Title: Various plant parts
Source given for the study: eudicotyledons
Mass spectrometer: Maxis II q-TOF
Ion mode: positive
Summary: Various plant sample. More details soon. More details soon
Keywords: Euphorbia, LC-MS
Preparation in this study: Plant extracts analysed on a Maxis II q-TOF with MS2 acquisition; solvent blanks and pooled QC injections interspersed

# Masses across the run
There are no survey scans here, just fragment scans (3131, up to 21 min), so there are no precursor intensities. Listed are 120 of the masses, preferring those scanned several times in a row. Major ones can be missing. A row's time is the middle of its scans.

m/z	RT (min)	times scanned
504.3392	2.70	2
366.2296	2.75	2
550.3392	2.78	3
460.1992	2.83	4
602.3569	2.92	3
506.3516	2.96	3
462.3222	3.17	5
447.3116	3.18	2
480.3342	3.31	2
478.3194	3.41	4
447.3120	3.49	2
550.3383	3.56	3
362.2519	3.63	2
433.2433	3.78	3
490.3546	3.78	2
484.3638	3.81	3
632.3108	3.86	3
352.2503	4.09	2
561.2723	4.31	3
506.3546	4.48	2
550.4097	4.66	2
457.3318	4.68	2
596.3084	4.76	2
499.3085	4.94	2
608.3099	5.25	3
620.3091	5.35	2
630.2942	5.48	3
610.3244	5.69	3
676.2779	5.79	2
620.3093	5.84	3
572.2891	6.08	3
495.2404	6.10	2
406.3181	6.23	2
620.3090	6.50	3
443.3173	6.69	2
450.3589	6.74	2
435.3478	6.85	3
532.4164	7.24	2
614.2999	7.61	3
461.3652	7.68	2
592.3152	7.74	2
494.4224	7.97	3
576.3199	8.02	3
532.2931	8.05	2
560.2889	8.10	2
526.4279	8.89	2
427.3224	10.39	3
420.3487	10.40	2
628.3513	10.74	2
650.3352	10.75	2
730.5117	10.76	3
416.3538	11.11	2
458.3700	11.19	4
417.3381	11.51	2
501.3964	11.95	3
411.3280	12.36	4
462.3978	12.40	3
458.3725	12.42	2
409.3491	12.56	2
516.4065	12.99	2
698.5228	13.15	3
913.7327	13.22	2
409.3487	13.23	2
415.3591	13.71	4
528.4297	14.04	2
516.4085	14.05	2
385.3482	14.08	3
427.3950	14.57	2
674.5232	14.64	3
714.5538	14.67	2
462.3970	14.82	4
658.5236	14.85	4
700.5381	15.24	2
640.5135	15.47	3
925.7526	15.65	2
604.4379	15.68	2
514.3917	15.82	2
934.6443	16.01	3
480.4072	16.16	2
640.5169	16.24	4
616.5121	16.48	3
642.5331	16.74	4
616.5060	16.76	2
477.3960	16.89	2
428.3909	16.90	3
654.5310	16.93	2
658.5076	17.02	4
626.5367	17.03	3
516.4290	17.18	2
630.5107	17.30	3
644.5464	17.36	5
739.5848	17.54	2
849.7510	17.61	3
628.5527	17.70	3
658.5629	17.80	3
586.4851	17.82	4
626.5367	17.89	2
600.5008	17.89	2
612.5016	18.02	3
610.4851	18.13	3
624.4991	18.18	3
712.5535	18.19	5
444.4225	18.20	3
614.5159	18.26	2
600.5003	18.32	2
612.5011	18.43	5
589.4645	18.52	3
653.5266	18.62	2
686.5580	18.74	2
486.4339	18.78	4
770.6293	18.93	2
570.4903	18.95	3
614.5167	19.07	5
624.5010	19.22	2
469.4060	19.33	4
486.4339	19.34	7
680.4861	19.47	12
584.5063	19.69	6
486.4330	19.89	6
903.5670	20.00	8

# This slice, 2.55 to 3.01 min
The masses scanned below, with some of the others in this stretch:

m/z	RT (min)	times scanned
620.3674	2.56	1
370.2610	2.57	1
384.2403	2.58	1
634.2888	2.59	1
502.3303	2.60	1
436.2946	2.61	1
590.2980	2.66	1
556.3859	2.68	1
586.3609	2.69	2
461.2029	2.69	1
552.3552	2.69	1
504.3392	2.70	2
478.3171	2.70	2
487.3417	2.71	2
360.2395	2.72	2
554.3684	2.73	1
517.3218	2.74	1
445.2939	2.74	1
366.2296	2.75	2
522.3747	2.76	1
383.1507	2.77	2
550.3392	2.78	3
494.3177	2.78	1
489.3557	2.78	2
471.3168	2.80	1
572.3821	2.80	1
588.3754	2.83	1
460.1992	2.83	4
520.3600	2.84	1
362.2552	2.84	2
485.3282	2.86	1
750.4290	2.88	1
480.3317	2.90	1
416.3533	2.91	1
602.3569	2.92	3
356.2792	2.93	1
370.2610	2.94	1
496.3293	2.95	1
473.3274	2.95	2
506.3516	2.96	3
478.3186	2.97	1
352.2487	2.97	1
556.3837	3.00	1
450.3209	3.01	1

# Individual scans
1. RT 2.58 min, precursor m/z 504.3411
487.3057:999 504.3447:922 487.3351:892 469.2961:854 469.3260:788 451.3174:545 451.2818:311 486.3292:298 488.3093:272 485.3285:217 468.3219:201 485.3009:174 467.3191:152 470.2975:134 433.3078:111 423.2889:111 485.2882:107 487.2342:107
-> Ion formula probably C30H47O6+. What was isolated is the M+1 isotope of that ion.

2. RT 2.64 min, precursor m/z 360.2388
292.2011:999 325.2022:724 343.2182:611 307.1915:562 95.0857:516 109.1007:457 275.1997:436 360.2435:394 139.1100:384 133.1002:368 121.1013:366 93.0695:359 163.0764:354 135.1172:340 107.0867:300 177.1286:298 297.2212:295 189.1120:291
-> Ion formula C18H34NO6+; adduct and structure open. This scan alone may not settle the call.

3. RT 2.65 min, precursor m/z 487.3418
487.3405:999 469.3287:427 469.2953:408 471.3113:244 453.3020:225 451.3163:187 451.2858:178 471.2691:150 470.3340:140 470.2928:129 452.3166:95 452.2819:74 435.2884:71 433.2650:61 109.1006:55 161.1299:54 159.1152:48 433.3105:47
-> Ion formula probably C30H47O5+. This ion alone may not settle the call.

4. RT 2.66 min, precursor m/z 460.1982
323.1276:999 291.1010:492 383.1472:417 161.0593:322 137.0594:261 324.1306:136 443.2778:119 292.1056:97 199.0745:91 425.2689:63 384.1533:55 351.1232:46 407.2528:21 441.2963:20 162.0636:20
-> [M+NH4]+ of C24H26O8; best candidate, uncertain: Dimeric coniferyl acetate, COc1cc(C2Oc3c(OC)cc(C=CCOC(C)=O)cc3C2COC(C)=O)ccc1O.
Ranked candidates for C24H26O8 [M+NH4]+: Dimeric coniferyl acetate, COc1cc(C2Oc3c(OC)cc(C=CCOC(C)=O)cc3C2COC(C)=O)ccc1O 57%; not listed 43%
Fragment ions: 137.0594 = C8H9O2+; 161.0593 = C10H9O2+; 199.0745 = C13H11O2+; 323.1276 = C20H19O4+; 351.1232 = C21H19O5+; 383.1472 = C22H23O6+ loss of C2H7NO2

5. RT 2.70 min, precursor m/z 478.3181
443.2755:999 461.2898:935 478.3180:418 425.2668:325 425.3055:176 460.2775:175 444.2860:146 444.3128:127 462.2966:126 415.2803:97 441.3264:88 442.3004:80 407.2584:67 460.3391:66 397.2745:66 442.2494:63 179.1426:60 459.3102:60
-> Likely formula C27H40O6 ([M+NH4]+, ion C27H44NO6+).
Ranked candidates for C27H40O6 [M+NH4]+: Lucidenic acid N, CC(CCC(=O)O)C1CC(=O)C2(C)C3=C(C(=O)CC12C)C1(C)CCC(O)C(C)(C)C1CC3O 19%; Porrigenin C, CC1CCC2(OC1)OC1CC3C4CC(O)C5CC(O)C(=O)CC5(C)C4CC(=O)C3(C)C1C2C 3%; not listed 78%
Fragment ions: 179.1426 = C12H19O+; 397.2745 = C26H37O3+; 407.2584 = C27H35O3+; 425.2668 = C27H37O4+ loss of 2 H2O + NH3; 444.2860 = C27H40O5+•; 461.2898 = C27H41O6+ loss of NH3; 462.2966 = C27H42O6+•; 478.3180 = precursor

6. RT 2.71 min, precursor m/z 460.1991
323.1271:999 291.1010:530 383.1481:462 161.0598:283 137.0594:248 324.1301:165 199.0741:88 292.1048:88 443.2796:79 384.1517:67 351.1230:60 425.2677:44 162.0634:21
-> [M+NH4]+ of C24H26O8; best candidate, uncertain: Dimeric coniferyl acetate, COc1cc(C2Oc3c(OC)cc(C=CCOC(C)=O)cc3C2COC(C)=O)ccc1O.
Ranked candidates for C24H26O8 [M+NH4]+: Dimeric coniferyl acetate, COc1cc(C2Oc3c(OC)cc(C=CCOC(C)=O)cc3C2COC(C)=O)ccc1O 57%; not listed 43%
Fragment ions: 137.0594 = C8H9O2+; 161.0598 = C10H9O2+; 199.0741 = C13H11O2+; 323.1271 = C20H19O4+; 351.1230 = C21H19O5+; 383.1481 = C22H23O6+ loss of C2H7NO2

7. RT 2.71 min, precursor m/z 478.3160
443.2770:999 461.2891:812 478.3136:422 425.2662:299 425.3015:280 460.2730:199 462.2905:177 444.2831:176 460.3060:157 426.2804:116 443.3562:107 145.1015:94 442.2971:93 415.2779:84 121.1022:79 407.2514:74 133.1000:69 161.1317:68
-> Ion formula probably C27H44NO6+. This scan alone may not settle the call.
Fragment ions: 145.1015 = C11H13+; 425.2662 = C27H37O4+ loss of 2 H2O + NH3; 442.2971 = C27H40NO4+ loss of 2 H2O; 443.2770 = C27H39O5+ loss of H2O + NH3; 460.3060 = C27H42NO5+ loss of H2O; 461.2891 = C27H41O6+ loss of NH3; 478.3136 = precursor

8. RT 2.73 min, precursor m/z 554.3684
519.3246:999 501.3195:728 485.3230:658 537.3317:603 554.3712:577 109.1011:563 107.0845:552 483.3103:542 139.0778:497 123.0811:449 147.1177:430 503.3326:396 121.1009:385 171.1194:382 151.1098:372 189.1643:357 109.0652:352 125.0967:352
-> Ion formula C30H52NO8+; adduct and structure open. This scan alone may not settle the call.

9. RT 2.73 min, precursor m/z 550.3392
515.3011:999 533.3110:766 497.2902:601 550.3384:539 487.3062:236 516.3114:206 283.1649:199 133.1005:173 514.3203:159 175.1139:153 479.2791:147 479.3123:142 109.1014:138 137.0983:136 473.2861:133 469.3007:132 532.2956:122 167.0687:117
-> Ion formula probably C30H48NO8+.
Fragment ions: 109.1014 = C8H13+; 469.3007 = C25H43NO7+•; 479.2791 = C30H39O5+; 487.3062 = C29H43O6+ loss of CH5NO2; 497.2902 = C30H41O6+ loss of 2 H2O + NH3; 515.3011 = C30H43O7+ loss of H2O + NH3; 533.3110 = C30H45O8+ loss of NH3; 550.3384 = precursor

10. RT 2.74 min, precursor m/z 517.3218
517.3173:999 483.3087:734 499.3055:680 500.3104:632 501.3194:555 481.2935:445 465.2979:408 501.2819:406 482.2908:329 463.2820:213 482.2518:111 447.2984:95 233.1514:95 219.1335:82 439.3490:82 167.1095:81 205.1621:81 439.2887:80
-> Ion formula probably C30H45O7+. This scan alone may not settle the call.

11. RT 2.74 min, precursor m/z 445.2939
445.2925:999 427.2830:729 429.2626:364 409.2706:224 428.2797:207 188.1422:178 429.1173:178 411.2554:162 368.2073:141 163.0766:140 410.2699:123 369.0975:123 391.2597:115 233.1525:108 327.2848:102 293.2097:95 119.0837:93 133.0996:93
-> Ion formula probably C25H42NaO5+.
Fragment ions: 427.2830 = C25H40NaO4+ loss of H2O; 429.2626 = C24H38NaO5+ loss of CH4; 445.2925 = precursor

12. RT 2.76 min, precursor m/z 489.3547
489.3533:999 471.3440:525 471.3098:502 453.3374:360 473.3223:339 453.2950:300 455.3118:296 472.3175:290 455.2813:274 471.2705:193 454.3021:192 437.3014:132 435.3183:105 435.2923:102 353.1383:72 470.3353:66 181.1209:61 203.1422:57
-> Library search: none. Formula: undetermined. Mass differences fit H2O to 471.3440.

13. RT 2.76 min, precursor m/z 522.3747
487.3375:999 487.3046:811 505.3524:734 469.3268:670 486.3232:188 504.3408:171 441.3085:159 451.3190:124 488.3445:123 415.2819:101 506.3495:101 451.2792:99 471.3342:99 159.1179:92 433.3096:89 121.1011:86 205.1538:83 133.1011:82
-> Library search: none. Formula: undetermined. Mass differences fit H2O + NH3 to 487.3375.

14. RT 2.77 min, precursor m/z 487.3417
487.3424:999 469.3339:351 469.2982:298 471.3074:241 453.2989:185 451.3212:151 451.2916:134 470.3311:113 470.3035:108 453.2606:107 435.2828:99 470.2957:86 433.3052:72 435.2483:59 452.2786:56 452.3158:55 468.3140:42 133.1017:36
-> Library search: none. Formula: undetermined.

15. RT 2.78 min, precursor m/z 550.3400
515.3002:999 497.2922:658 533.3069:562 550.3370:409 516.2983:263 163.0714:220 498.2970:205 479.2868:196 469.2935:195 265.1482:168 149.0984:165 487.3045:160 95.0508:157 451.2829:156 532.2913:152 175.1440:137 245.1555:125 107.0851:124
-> Ion formula probably C30H48NO8+.
Fragment ions: 107.0851 = C8H11+; 451.2829 = C29H39O4+; 469.2935 = C29H41O5+; 479.2868 = C26H41NO7+•; 487.3045 = C29H43O6+ loss of CH5NO2; 497.2922 = C30H41O6+ loss of 2 H2O + NH3; 515.3002 = C30H43O7+ loss of H2O + NH3; 516.2983 = C29H42NO7+; 550.3370 = precursor

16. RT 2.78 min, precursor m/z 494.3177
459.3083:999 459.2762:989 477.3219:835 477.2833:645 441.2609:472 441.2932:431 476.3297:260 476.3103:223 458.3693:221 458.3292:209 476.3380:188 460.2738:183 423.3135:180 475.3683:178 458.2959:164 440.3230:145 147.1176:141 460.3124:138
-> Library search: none. Formula: undetermined. Mass differences fit 2 H2O to 458.2959. Fragments with one fitting formula: 147.1176 C11H15+.

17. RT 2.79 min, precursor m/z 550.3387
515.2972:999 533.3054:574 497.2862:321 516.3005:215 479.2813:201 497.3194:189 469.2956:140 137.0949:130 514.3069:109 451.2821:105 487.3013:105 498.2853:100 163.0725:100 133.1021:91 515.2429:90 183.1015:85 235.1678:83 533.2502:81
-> Ion formula probably C30H48NO8+.

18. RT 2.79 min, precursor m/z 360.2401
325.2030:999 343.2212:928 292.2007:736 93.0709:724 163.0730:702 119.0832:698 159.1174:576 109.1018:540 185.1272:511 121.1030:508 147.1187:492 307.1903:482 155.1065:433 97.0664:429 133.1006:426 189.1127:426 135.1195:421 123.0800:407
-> Ion formula probably C18H34NO6+.

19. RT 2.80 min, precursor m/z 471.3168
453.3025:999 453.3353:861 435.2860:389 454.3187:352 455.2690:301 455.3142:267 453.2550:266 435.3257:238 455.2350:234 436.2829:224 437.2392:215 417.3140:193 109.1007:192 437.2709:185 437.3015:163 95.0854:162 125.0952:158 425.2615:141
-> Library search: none. Formula: undetermined. Mass differences fit H2O to 453.3025. Fragments with one fitting formula: 109.1007 C8H13+, 95.0854 C7H11+.

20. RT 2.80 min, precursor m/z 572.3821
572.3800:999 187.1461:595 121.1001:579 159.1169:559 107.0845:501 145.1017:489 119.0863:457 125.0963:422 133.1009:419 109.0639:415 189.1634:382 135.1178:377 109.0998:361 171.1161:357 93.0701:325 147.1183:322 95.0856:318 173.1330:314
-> Likely formula C30H50O9 ([M+NH4]+, ion C30H54NO9+).
Fragment ions: 93.0701 = C7H9+; 95.0856 = C7H11+; 107.0845 = C8H11+; 109.0639 = C7H9O+; 119.0863 = C9H11+; 125.0963 = C8H13O+; 145.1017 = C11H13+; 159.1169 = C12H15+; 171.1161 = C13H15+; 173.1330 = C13H17+; 572.3800 = precursor

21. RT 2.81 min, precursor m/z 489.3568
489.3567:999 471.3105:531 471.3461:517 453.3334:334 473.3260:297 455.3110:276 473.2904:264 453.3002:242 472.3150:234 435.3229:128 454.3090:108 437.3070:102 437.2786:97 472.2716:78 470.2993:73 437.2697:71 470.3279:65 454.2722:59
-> Ion formula probably C30H49O5+. This scan alone may not settle the call.

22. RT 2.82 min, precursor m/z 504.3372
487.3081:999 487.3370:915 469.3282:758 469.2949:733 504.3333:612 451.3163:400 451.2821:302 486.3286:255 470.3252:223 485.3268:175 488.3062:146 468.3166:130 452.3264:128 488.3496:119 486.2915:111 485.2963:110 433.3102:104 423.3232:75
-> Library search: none. Formula: undetermined. Mass differences fit NH3 to 487.3081.

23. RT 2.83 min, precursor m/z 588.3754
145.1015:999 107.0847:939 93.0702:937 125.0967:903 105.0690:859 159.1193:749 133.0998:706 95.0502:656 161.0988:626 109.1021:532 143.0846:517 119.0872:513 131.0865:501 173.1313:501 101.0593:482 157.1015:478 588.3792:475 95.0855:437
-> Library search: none. Formula: undetermined. Fragments with one fitting formula: 157.1015 C12H13+, 145.1015 C11H13+, 143.0846 C11H11+, 131.0865 C10H11+, 125.0967 C8H13O+, 109.1021 C8H13+, 107.0847 C8H11+, 105.0690 C8H9+, 95.0855 C7H11+, 93.0702 C7H9+.

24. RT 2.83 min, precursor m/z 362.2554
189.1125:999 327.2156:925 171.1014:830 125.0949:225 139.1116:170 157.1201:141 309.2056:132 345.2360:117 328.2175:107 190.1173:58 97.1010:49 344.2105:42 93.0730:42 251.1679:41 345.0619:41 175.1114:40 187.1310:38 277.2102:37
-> Likely formula C18H32O6 ([M+NH4]+, ion C18H36NO6+). Likely class: Fatty Acyls.
Fragment ions: 97.1010 = C7H13+; 139.1116 = C9H15O+; 171.1014 = C9H15O3+; 175.1114 = C12H15O+; 189.1125 = C9H17O4+; 309.2056 = C18H29O4+ loss of 2 H2O + NH3; 327.2156 = C18H31O5+ loss of H2O + NH3

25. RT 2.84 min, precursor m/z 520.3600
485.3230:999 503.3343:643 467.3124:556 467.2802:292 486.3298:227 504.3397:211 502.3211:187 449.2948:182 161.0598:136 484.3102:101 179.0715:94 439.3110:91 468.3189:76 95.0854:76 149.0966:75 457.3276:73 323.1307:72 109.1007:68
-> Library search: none. Formula: undetermined. Fragments with one fitting formula: 149.0966 C10H13O+, 109.1007 C8H13+, 95.0854 C7H11+.

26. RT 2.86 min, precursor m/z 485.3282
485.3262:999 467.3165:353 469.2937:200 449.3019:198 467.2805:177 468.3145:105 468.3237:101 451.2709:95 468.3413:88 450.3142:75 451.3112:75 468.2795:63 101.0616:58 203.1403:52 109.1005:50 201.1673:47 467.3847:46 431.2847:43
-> Ion formula C30H45O5+; adduct and structure open.

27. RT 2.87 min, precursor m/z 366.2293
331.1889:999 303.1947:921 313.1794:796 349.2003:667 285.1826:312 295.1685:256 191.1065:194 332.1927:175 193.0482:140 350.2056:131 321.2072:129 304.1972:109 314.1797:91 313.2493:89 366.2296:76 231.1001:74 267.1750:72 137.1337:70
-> Likely formula C20H28O5 ([M+NH4]+, ion C20H32NO5+).
Fragment ions: 191.1065 = C12H15O2+; 267.1750 = C19H23O+; 295.1685 = C20H23O2+; 303.1947 = C19H27O3+ loss of CH5NO2; 313.1794 = C20H25O3+ loss of 2 H2O + NH3; 321.2072 = C19H29O4+ loss of CH3NO; 331.1889 = C20H27O4+ loss of H2O + NH3; 349.2003 = C20H29O5+ loss of NH3; 366.2296 = precursor

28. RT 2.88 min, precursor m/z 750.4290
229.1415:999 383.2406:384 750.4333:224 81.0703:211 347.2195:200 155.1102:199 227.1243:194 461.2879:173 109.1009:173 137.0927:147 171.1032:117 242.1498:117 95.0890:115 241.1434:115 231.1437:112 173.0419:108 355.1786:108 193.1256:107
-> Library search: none. Formula: undetermined. Fragments with one fitting formula: 109.1009 C8H13+, 81.0703 C6H9+.

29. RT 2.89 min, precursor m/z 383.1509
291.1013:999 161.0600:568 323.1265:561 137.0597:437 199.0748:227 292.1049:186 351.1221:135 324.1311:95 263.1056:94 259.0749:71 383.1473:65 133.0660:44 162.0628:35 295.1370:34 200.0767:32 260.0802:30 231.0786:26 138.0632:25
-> Ion formula C22H23O6+; adduct and structure open.
Fragment ions: 137.0597 = C8H9O2+; 161.0600 = C10H9O2+; 199.0748 = C13H11O2+; 263.1056 = C18H15O2+; 291.1013 = C19H15O3+ loss of C3H8O3; 323.1265 = C20H19O4+ loss of C2H4O2; 351.1221 = C21H19O5+ loss of CH4O; 383.1473 = precursor

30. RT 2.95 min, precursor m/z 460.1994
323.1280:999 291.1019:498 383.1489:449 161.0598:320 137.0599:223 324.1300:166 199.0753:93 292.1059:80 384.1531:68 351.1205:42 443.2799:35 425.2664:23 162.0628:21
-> [M+NH4]+ of C24H26O8; best candidate, uncertain: Dimeric coniferyl acetate, COc1cc(C2Oc3c(OC)cc(C=CCOC(C)=O)cc3C2COC(C)=O)ccc1O.
Ranked candidates for C24H26O8 [M+NH4]+: Dimeric coniferyl acetate, COc1cc(C2Oc3c(OC)cc(C=CCOC(C)=O)cc3C2COC(C)=O)ccc1O 57%; not listed 43%
Fragment ions: 137.0599 = C8H9O2+; 161.0598 = C10H9O2+; 199.0753 = C13H11O2+; 323.1280 = C20H19O4+; 383.1489 = C22H23O6+ loss of C2H7NO2

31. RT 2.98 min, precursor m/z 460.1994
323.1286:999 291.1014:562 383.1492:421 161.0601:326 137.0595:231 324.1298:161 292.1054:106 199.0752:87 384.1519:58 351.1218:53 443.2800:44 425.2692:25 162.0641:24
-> [M+NH4]+ of C24H26O8; best candidate, uncertain: Dimeric coniferyl acetate, COc1cc(C2Oc3c(OC)cc(C=CCOC(C)=O)cc3C2COC(C)=O)ccc1O.
Ranked candidates for C24H26O8 [M+NH4]+: Dimeric coniferyl acetate, COc1cc(C2Oc3c(OC)cc(C=CCOC(C)=O)cc3C2COC(C)=O)ccc1O 57%; not listed 43%
Fragment ions: 137.0595 = C8H9O2+; 161.0601 = C10H9O2+; 199.0752 = C13H11O2+; 323.1286 = C20H19O4+; 351.1218 = C21H19O5+; 383.1492 = C22H23O6+ loss of C2H7NO2

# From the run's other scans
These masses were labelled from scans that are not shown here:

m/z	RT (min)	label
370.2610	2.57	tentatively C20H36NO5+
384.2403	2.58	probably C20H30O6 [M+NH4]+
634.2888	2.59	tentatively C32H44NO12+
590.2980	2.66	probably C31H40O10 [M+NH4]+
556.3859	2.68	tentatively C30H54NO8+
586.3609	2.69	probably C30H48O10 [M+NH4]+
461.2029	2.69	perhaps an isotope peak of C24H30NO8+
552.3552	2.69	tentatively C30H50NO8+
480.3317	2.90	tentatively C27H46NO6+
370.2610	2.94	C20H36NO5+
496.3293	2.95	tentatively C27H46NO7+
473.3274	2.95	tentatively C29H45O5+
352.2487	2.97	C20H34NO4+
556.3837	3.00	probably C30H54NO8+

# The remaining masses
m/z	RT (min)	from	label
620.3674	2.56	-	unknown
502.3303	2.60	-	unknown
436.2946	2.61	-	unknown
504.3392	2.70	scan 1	perhaps an isotope peak of C30H47O6+
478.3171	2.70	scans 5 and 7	probably C27H40O6 [M+NH4]+
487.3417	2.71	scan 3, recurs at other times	tentatively C30H47O5+ (perhaps background, or a peak's tail)
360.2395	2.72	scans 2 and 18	probably C18H34NO6+
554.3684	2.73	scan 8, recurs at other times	probably C30H52NO8+ (perhaps background, or a peak's tail)
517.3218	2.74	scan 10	tentatively C30H45O7+
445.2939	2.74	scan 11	tentatively C25H42NaO5+
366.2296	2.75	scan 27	probably C20H28O5 [M+NH4]+
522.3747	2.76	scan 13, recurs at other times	unknown (perhaps background, or a peak's tail)
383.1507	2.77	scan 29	C22H23O6+
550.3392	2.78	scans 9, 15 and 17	tentatively C30H48NO8+
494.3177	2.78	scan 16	unknown
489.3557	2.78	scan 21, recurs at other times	tentatively C30H49O5+ (perhaps background, or a peak's tail)
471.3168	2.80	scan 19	unknown
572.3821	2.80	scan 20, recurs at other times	probably C30H50O9 [M+NH4]+ (perhaps background, or a peak's tail)
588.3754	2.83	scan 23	unknown
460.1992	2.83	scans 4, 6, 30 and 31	tentatively Dimeric coniferyl acetate, C24H26O8 [M+NH4]+
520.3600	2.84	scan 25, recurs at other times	unknown (perhaps background, or a peak's tail)
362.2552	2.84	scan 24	probably C18H32O6 [M+NH4]+
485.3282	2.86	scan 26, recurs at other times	probably C30H45O5+ (perhaps background, or a peak's tail)
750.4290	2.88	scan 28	unknown
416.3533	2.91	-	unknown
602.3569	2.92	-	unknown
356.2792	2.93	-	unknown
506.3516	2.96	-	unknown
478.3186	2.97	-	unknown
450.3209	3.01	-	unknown